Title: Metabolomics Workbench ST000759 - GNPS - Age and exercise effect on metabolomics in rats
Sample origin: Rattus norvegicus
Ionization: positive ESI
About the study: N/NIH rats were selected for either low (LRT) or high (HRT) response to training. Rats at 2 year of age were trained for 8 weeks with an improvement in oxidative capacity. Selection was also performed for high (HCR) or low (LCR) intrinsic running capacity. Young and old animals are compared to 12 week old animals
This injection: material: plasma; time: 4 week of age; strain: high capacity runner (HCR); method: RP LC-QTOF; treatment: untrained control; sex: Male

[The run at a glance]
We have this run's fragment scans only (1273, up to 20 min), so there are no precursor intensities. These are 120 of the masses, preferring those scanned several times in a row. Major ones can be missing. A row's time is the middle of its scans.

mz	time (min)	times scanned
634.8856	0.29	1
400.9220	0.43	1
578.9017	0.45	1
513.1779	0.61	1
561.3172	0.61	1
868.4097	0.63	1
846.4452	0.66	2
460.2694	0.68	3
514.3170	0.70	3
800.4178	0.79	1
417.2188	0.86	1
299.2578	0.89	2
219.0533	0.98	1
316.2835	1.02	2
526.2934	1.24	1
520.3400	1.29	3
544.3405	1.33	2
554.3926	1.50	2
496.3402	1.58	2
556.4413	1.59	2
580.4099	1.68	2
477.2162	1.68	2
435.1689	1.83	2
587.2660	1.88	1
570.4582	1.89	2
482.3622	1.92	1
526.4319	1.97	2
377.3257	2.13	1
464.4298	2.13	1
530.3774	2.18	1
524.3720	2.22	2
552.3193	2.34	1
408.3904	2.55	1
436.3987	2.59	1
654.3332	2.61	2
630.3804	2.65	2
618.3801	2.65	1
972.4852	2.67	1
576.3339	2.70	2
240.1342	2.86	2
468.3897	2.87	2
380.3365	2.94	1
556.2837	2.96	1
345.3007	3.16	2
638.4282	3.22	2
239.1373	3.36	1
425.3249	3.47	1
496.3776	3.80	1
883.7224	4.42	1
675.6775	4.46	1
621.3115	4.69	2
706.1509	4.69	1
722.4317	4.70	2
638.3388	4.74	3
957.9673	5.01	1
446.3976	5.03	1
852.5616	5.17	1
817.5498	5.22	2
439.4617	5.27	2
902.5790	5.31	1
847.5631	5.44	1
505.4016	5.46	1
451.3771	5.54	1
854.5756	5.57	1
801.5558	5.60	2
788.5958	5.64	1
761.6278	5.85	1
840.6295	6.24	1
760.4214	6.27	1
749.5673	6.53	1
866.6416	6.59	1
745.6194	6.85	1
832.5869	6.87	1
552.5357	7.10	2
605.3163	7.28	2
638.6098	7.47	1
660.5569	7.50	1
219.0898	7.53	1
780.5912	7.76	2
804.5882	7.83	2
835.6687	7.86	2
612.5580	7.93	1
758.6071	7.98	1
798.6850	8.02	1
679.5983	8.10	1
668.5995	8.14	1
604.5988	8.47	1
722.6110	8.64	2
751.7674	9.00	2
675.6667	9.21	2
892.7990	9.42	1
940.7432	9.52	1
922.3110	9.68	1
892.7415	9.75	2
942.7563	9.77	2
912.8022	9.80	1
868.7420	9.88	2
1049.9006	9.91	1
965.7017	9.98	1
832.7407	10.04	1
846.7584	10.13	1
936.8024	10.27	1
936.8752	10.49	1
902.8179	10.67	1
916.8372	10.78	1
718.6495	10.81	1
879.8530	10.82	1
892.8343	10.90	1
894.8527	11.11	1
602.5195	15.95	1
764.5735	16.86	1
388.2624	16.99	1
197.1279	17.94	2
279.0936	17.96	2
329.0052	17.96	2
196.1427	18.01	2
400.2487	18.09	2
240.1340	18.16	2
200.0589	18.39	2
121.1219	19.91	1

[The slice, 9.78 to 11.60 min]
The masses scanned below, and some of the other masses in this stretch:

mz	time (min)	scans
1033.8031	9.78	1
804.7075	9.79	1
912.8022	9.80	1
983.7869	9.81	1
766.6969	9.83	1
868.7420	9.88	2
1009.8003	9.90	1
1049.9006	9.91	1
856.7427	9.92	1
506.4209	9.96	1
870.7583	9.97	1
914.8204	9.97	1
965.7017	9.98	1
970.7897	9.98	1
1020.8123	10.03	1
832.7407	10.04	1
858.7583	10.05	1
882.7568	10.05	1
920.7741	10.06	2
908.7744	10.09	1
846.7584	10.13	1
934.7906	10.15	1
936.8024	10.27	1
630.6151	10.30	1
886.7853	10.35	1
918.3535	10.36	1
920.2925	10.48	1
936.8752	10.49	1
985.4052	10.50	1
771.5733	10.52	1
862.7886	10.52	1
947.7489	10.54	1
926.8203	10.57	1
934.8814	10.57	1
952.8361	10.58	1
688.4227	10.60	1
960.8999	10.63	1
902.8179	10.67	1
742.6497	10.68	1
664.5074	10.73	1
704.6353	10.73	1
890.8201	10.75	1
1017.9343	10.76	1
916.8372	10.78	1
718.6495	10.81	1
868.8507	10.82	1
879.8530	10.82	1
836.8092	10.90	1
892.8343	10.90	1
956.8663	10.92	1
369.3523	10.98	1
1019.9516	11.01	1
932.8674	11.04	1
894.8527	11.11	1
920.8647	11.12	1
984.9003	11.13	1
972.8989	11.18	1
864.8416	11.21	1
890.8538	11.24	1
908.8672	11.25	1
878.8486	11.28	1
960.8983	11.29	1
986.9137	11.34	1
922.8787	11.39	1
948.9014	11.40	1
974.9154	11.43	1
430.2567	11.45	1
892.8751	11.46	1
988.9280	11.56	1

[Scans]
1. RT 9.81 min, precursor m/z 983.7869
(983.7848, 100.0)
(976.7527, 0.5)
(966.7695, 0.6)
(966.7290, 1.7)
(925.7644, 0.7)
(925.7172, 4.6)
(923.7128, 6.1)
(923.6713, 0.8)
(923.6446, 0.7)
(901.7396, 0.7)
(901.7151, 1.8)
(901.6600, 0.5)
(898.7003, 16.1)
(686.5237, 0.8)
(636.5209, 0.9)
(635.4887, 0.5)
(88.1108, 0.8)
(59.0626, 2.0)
Ion formula probably C63H103N2O6+. This ion alone may not settle the call.
Assigned peaks:
983.7848 = C63H103N2O6+ precursor
925.7644 = C62H101O5+ (loss of CH2N2O)
925.7172 = C60H95NO6+•
923.7128 = C61H95O6+ (loss of C2H8N2)
901.7151 = C61H93N2O3+
636.5209 = C38H70NO6+

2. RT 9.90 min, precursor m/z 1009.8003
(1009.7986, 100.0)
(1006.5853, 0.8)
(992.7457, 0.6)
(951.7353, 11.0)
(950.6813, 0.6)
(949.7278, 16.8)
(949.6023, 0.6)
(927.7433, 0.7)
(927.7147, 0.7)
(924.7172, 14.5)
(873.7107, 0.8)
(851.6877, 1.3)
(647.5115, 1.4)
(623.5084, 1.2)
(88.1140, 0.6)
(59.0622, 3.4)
Ion formula probably C65H105N2O6+. This ion alone may not settle the call.
Assigned peaks:
1009.7986 = C65H105N2O6+ precursor
951.7353 = C62H97NO6+•
949.7278 = C63H97O6+ (loss of C2H8N2)
927.7433 = C61H99O6+ (loss of C4H6N2)
924.7172 = C64H94NO3+

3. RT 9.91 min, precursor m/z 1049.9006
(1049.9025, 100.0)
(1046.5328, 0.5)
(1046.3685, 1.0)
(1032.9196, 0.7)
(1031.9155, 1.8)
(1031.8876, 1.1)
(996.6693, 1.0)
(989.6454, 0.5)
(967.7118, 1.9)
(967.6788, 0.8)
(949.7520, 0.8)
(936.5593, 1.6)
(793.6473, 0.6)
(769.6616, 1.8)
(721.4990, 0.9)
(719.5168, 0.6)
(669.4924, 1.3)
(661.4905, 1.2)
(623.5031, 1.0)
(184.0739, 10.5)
Ion formula probably C63H122N2O7P+.
Assigned peaks:
1049.9025 = C63H122N2O7P+ precursor
1031.8876 = C63H120N2O6P+ (loss of H2O)
793.6473 = C48H90O6P+
669.4924 = C37H70N2O6P+
661.4905 = C35H70N2O7P+
184.0739 = C5H15NO4P+

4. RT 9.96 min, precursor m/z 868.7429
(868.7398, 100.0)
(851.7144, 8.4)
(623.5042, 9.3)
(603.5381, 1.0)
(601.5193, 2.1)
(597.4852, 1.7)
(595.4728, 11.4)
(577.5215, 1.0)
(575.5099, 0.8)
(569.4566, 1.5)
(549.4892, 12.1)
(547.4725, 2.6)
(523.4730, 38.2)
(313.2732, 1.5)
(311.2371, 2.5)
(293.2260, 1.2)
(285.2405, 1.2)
Lipid: TG 52:6 (C55H94O6, [M+NH4]+).
Assigned peaks:
868.7398 = C55H98NO6+ precursor
851.7144 = C55H95O6+ (loss of NH3)
623.5042 = C41H67O4+
601.5193 = C39H69O4+
597.4852 = C39H65O4+
595.4728 = C39H63O4+
549.4892 = C35H65O4+
547.4725 = C35H63O4+
523.4730 = C33H63O4+
311.2371 = C22H31O+

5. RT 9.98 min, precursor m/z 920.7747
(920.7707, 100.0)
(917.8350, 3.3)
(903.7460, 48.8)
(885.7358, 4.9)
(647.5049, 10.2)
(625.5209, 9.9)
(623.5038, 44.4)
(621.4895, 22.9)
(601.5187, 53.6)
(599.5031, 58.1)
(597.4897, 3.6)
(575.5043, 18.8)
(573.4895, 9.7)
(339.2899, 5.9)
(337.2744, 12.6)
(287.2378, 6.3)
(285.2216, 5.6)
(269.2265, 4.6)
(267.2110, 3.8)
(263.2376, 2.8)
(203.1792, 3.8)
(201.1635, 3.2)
Level 3: TG 56:8 | C59H98O6 | [M+NH4]+.
Assigned peaks:
920.7707 = C59H102NO6+ precursor
903.7460 = C59H99O6+ (loss of NH3)
885.7358 = C59H97O5+ (loss of H2O + NH3)
647.5049 = C43H67O4+
625.5209 = C41H69O4+
623.5038 = C41H67O4+
621.4895 = C41H65O4+
601.5187 = C39H69O4+
599.5031 = C39H67O4+
597.4897 = C39H65O4+
575.5043 = C37H67O4+
573.4895 = C37H65O4+
339.2899 = C21H39O3+
337.2744 = C21H37O3+
287.2378 = C20H31O+
285.2216 = C20H29O+
269.2265 = C20H29+
267.2110 = C20H27+
263.2376 = C18H31O+
203.1792 = C15H23+
201.1635 = C15H21+

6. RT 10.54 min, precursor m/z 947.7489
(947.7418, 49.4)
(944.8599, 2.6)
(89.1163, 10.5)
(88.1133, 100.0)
Composition C59H104KO6+; not identified further. This ion alone may not settle the call.

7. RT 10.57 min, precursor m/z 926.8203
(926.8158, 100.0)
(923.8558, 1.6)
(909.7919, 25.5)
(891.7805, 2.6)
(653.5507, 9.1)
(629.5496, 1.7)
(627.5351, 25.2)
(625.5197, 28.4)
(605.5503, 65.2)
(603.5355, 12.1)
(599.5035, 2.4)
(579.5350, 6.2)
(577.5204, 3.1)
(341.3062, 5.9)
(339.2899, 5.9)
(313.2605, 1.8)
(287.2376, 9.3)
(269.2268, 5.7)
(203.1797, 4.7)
Lipid: TG 56:5 (C59H104O6, [M+NH4]+).
Assigned peaks:
926.8158 = C59H108NO6+ precursor
909.7919 = C59H105O6+ (loss of NH3)
891.7805 = C59H103O5+ (loss of H2O + NH3)
653.5507 = C43H73O4+
627.5351 = C41H71O4+
625.5197 = C41H69O4+
605.5503 = C39H73O4+
603.5355 = C39H71O4+
579.5350 = C37H71O4+
577.5204 = C37H69O4+
341.3062 = C21H41O3+
339.2899 = C21H39O3+
287.2376 = C20H31O+
269.2268 = C20H29+
203.1797 = C15H23+

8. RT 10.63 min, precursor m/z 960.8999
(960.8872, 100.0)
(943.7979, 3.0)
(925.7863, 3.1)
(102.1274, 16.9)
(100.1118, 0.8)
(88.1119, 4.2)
Ion formula probably C61H118NO6+.

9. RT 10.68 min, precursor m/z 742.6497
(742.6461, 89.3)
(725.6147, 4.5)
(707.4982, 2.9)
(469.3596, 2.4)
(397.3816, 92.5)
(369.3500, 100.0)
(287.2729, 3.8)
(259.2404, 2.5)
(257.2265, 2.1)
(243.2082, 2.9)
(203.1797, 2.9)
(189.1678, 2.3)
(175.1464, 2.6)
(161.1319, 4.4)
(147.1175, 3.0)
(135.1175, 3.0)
[M+NH4]+ of CE 24:6, C51H80O2 (rule-based lipid annotation).
Assigned peaks:
742.6461 = C51H84NO2+ precursor
397.3816 = C29H49+
369.3500 = C27H45+
161.1319 = C12H17+

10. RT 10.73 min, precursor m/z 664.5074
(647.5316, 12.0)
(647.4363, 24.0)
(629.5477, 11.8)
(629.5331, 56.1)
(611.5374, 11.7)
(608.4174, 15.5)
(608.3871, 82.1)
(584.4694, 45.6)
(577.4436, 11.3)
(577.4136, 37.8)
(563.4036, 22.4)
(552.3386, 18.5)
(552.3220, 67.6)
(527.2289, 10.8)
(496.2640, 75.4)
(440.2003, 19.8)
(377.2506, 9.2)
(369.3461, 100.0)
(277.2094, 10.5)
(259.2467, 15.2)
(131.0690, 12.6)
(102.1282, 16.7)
Low-mass fragments fit 102.1282 C6H16N+. No confident formula. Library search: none.

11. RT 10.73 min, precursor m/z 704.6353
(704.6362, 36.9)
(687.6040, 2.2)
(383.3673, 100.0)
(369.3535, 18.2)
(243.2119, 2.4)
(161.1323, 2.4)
Composition C48H82NO2+; not identified further.
Assigned peaks:
704.6362 = C48H82NO2+ precursor
383.3673 = C28H47+
369.3535 = C27H45+

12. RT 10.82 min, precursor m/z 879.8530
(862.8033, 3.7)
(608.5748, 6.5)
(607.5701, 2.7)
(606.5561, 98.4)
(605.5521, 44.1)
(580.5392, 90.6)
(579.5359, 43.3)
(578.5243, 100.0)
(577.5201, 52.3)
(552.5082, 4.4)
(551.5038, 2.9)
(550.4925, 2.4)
Ion formula probably C55H111N2O5+. This ion alone may not settle the call.
Assigned peaks:
579.5359 = C37H71O4+

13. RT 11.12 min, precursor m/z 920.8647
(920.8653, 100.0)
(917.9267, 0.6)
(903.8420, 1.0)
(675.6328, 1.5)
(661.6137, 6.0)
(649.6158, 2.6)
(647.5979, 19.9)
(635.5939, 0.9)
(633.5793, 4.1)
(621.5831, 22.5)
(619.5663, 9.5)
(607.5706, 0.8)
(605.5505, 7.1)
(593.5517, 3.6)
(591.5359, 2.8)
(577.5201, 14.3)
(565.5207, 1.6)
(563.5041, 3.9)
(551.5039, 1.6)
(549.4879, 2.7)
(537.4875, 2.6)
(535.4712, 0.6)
Lipid: TG 55:1 (C58H110O6, [M+NH4]+).
Assigned peaks:
920.8653 = C58H114NO6+ precursor
903.8420 = C58H111O6+ (loss of NH3)
675.6328 = C44H83O4+
661.6137 = C43H81O4+
649.6158 = C42H81O4+
647.5979 = C42H79O4+
633.5793 = C41H77O4+
621.5831 = C40H77O4+
619.5663 = C40H75O4+
605.5505 = C39H73O4+
593.5517 = C38H73O4+
591.5359 = C38H71O4+
577.5201 = C37H69O4+
565.5207 = C36H69O4+
563.5041 = C36H67O4+
551.5039 = C35H67O4+
549.4879 = C35H65O4+
537.4875 = C34H65O4+

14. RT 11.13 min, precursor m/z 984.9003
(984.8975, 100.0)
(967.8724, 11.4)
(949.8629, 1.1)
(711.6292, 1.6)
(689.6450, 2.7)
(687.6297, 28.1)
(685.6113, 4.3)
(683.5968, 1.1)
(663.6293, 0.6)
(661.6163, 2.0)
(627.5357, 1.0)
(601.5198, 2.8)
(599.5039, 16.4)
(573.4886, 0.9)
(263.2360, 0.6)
Lipid: TG 60:4 (C63H114O6, [M+NH4]+).
Assigned peaks:
984.8975 = C63H118NO6+ precursor
967.8724 = C63H115O6+ (loss of NH3)
711.6292 = C47H83O4+
689.6450 = C45H85O4+
687.6297 = C45H83O4+
685.6113 = C45H81O4+
661.6163 = C43H81O4+
601.5198 = C39H69O4+
599.5039 = C39H67O4+

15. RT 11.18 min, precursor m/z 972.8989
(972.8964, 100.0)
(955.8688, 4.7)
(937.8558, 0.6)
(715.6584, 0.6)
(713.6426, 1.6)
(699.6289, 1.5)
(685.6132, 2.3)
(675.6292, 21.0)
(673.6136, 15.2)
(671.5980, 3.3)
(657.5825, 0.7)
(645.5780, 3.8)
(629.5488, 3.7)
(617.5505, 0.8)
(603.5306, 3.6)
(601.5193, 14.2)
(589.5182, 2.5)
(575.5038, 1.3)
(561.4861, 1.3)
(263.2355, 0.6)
Lipid: TG 59:3 (C62H114O6, [M+NH4]+). Only the total of carbons and double bonds is known.
Assigned peaks:
972.8964 = C62H118NO6+ precursor
955.8688 = C62H115O6+ (loss of NH3)
713.6426 = C47H85O4+
699.6289 = C46H83O4+
685.6132 = C45H81O4+
675.6292 = C44H83O4+
673.6136 = C44H81O4+
671.5980 = C44H79O4+
645.5780 = C42H77O4+
629.5488 = C41H73O4+
603.5306 = C39H71O4+
601.5193 = C39H69O4+
589.5182 = C38H69O4+
575.5038 = C37H67O4+
561.4861 = C36H65O4+

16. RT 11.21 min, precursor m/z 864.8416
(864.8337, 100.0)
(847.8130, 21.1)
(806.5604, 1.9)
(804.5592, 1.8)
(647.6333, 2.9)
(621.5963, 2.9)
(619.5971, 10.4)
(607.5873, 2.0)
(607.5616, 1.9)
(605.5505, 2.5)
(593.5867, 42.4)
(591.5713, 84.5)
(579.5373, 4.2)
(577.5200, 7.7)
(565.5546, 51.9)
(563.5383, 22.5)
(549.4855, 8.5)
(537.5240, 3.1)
Ion formula probably C55H110NO5+.
Assigned peaks:
864.8337 = C55H110NO5+ precursor
847.8130 = C55H107O5+ (loss of NH3)
593.5867 = C39H77O3+
591.5713 = C39H75O3+
579.5373 = C37H71O4+
565.5546 = C37H73O3+
563.5383 = C37H71O3+

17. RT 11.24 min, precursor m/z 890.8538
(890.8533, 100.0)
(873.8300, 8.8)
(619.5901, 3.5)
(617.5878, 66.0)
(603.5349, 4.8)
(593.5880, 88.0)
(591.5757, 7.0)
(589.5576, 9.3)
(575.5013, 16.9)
Ion formula probably C57H112NO5+.
Assigned peaks:
890.8533 = C57H112NO5+ precursor
873.8300 = C57H109O5+ (loss of NH3)
617.5878 = C41H77O3+
593.5880 = C39H77O3+
591.5757 = C39H75O3+
589.5576 = C39H73O3+

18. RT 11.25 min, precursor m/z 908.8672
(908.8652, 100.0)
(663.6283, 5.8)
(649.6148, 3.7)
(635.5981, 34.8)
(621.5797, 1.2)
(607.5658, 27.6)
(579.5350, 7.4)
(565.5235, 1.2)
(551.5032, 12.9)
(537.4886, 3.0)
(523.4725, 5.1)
Level 3: TG 54:0 | C57H110O6 | [M+NH4]+.
Assigned peaks:
908.8652 = C57H114NO6+ precursor
663.6283 = C43H83O4+
649.6148 = C42H81O4+
635.5981 = C41H79O4+
607.5658 = C39H75O4+
579.5350 = C37H71O4+
551.5032 = C35H67O4+
537.4886 = C34H65O4+
523.4725 = C33H63O4+

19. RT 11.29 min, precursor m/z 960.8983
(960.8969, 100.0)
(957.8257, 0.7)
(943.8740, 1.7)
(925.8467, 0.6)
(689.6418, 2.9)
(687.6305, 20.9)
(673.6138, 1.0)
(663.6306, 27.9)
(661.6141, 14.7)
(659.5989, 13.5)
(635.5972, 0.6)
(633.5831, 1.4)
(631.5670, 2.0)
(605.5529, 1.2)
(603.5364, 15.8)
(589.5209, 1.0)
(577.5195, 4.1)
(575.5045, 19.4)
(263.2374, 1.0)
triacylglycerol; TG 58:2; C61H114O6; [M+NH4]+.
Assigned peaks:
960.8969 = C61H118NO6+ precursor
943.8740 = C61H115O6+ (loss of NH3)
689.6418 = C45H85O4+
687.6305 = C45H83O4+
663.6306 = C43H83O4+
661.6141 = C43H81O4+
659.5989 = C43H79O4+
633.5831 = C41H77O4+
631.5670 = C41H75O4+
605.5529 = C39H73O4+
603.5364 = C39H71O4+
577.5195 = C37H69O4+
575.5045 = C37H67O4+

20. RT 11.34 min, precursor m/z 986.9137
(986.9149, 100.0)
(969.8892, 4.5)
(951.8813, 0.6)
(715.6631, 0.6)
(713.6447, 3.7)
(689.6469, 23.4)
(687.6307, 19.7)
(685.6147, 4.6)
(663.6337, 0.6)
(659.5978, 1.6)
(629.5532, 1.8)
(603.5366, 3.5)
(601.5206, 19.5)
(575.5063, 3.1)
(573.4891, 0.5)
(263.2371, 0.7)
Level 3: TG 60:3 | C63H116O6 | [M+NH4]+.
Assigned peaks:
986.9149 = C63H120NO6+ precursor
969.8892 = C63H117O6+ (loss of NH3)
713.6447 = C47H85O4+
689.6469 = C45H85O4+
687.6307 = C45H83O4+
685.6147 = C45H81O4+
659.5978 = C43H79O4+
629.5532 = C41H73O4+
603.5366 = C39H71O4+
601.5206 = C39H69O4+
575.5063 = C37H67O4+

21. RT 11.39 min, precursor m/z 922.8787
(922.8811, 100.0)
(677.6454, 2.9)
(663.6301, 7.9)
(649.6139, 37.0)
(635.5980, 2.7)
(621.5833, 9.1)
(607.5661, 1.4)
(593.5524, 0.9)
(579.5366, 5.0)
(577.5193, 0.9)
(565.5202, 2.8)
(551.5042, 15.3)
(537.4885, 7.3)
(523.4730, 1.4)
triacylglycerol; TG 55:0; C58H112O6; [M+NH4]+.
Assigned peaks:
922.8811 = C58H116NO6+ precursor
677.6454 = C44H85O4+
663.6301 = C43H83O4+
649.6139 = C42H81O4+
635.5980 = C41H79O4+
621.5833 = C40H77O4+
579.5366 = C37H71O4+
565.5202 = C36H69O4+
551.5042 = C35H67O4+
537.4885 = C34H65O4+

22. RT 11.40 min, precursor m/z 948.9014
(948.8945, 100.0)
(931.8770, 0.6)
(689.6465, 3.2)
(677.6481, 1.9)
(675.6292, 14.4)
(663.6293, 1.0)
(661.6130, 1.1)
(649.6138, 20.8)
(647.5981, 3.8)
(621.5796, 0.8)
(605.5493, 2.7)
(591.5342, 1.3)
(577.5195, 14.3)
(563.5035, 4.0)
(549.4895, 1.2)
Level 3: TG 57:1 | C60H114O6 | [M+NH4]+.
Assigned peaks:
948.8945 = C60H118NO6+ precursor
689.6465 = C45H85O4+
677.6481 = C44H85O4+
675.6292 = C44H83O4+
663.6293 = C43H83O4+
661.6130 = C43H81O4+
649.6138 = C42H81O4+
647.5981 = C42H79O4+
605.5493 = C39H73O4+
591.5342 = C38H71O4+
577.5195 = C37H69O4+
563.5035 = C36H67O4+
549.4895 = C35H65O4+

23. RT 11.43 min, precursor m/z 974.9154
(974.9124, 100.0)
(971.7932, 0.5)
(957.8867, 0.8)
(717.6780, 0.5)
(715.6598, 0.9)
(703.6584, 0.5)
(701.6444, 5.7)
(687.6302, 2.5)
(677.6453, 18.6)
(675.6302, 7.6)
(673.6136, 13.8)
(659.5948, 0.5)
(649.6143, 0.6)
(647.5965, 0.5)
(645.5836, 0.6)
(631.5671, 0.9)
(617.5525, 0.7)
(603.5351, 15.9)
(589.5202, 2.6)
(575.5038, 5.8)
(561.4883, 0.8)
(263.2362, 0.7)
Lipid: TG 59:2 (C62H116O6, [M+NH4]+).
Assigned peaks:
974.9124 = C62H120NO6+ precursor
957.8867 = C62H117O6+ (loss of NH3)
715.6598 = C47H87O4+
701.6444 = C46H85O4+
687.6302 = C45H83O4+
677.6453 = C44H85O4+
675.6302 = C44H83O4+
673.6136 = C44H81O4+
631.5671 = C41H75O4+
603.5351 = C39H71O4+
589.5202 = C38H69O4+
575.5038 = C37H67O4+
561.4883 = C36H65O4+

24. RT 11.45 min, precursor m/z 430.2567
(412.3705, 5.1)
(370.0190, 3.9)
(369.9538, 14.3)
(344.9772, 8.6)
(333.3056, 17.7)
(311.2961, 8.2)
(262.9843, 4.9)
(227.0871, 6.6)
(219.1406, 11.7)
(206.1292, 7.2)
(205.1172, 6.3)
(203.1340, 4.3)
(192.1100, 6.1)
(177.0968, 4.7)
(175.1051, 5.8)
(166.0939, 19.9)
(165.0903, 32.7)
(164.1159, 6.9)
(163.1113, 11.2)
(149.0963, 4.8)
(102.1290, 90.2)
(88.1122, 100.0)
Low-mass fragments fit 102.1290 C6H16N+, 88.1122 C5H14N+. No confident formula. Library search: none.

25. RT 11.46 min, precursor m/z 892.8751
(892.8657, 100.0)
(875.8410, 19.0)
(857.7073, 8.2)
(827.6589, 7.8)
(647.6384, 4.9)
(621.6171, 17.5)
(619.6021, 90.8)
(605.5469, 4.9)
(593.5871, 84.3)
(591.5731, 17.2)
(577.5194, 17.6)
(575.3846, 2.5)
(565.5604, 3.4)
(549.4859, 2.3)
Ion formula probably C57H114NO5+.
Assigned peaks:
892.8657 = C57H114NO5+ precursor
875.8410 = C57H111O5+ (loss of NH3)
647.6384 = C43H83O3+
621.6171 = C41H81O3+
619.6021 = C41H79O3+
593.5871 = C39H77O3+
591.5731 = C39H75O3+

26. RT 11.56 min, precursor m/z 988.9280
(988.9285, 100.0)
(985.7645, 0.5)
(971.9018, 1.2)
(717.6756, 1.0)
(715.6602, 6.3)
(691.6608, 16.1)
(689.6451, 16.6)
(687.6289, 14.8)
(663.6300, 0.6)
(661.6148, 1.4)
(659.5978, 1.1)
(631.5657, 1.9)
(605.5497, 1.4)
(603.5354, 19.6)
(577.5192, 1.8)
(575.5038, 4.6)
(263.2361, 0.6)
triacylglycerol; TG 60:2; C63H118O6; [M+NH4]+. Sum composition; the individual chains are not resolved.
Assigned peaks:
988.9285 = C63H122NO6+ precursor
971.9018 = C63H119O6+ (loss of NH3)
717.6756 = C47H89O4+
715.6602 = C47H87O4+
691.6608 = C45H87O4+
689.6451 = C45H85O4+
687.6289 = C45H83O4+
661.6148 = C43H81O4+
659.5978 = C43H79O4+
631.5657 = C41H75O4+
605.5497 = C39H73O4+
603.5354 = C39H71O4+
577.5192 = C37H69O4+
575.5038 = C37H67O4+

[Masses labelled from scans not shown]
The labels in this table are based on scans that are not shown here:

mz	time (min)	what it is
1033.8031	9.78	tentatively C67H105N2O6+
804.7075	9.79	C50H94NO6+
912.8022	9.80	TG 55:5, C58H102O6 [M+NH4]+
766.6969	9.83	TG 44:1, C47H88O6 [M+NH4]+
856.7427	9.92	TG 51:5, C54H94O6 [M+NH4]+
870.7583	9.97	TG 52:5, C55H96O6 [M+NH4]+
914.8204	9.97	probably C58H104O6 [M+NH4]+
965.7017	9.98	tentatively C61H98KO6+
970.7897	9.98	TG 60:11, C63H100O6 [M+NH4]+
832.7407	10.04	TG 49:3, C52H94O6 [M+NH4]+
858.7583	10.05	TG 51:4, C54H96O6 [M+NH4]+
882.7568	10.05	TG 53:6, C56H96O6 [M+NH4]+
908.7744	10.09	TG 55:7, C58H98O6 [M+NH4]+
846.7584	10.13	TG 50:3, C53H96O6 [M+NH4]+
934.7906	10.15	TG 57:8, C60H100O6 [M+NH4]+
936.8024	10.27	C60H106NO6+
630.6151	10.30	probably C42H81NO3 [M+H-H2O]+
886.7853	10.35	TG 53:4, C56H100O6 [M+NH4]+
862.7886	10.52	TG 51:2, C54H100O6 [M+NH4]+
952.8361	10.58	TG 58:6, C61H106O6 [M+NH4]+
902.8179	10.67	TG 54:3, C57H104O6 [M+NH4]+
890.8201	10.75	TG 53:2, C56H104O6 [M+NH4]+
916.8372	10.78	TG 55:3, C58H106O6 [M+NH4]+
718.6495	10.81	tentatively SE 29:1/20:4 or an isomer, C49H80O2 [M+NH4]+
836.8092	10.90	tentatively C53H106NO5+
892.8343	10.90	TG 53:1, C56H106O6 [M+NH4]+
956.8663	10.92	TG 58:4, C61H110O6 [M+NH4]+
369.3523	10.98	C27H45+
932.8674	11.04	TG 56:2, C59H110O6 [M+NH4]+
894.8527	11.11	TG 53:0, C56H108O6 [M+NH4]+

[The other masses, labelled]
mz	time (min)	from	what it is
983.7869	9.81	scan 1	tentatively C63H103N2O6+
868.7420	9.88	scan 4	TG 52:6, C55H94O6 [M+NH4]+
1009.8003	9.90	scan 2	tentatively C65H105N2O6+
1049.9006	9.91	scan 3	tentatively C63H122N2O7P+
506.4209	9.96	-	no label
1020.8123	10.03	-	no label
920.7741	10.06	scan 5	TG 56:8, C59H98O6 [M+NH4]+
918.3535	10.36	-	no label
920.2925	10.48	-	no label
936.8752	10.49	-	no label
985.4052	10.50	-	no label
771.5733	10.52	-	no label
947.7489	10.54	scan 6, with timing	probably [M+K]+ of the molecule that gives 926.8203 (TG 56:5)
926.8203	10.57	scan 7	TG 56:5, C59H104O6 [M+NH4]+
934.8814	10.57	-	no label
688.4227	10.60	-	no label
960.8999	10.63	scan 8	tentatively C61H118NO6+
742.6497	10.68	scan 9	CE 24:6, C51H80O2 [M+NH4]+
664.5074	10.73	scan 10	no label
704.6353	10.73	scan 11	C48H82NO2+
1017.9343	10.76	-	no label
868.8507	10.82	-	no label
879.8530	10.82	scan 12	tentatively C55H111N2O5+
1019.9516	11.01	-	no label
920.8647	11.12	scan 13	TG 55:1, C58H110O6 [M+NH4]+
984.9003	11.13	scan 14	TG 60:4, C63H114O6 [M+NH4]+
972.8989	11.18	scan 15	TG 59:3, C62H114O6 [M+NH4]+
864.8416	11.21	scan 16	tentatively C55H110NO5+
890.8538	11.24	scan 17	tentatively C57H112NO5+
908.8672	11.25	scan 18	TG 54:0, C57H110O6 [M+NH4]+
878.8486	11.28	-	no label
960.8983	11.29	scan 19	TG 58:2, C61H114O6 [M+NH4]+
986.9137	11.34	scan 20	TG 60:3, C63H116O6 [M+NH4]+
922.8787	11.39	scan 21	TG 55:0, C58H112O6 [M+NH4]+
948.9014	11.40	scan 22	TG 57:1, C60H114O6 [M+NH4]+
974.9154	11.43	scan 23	TG 59:2, C62H116O6 [M+NH4]+
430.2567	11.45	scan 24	no label
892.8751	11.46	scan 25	tentatively C57H114NO5+
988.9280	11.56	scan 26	TG 60:2, C63H118O6 [M+NH4]+

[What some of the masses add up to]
- At 10.57 min, 2 masses probably come from one molecule, TG 56:5 (C59H104O6): 926.8203 [M+NH4]+ and 947.7489 [M+K]+.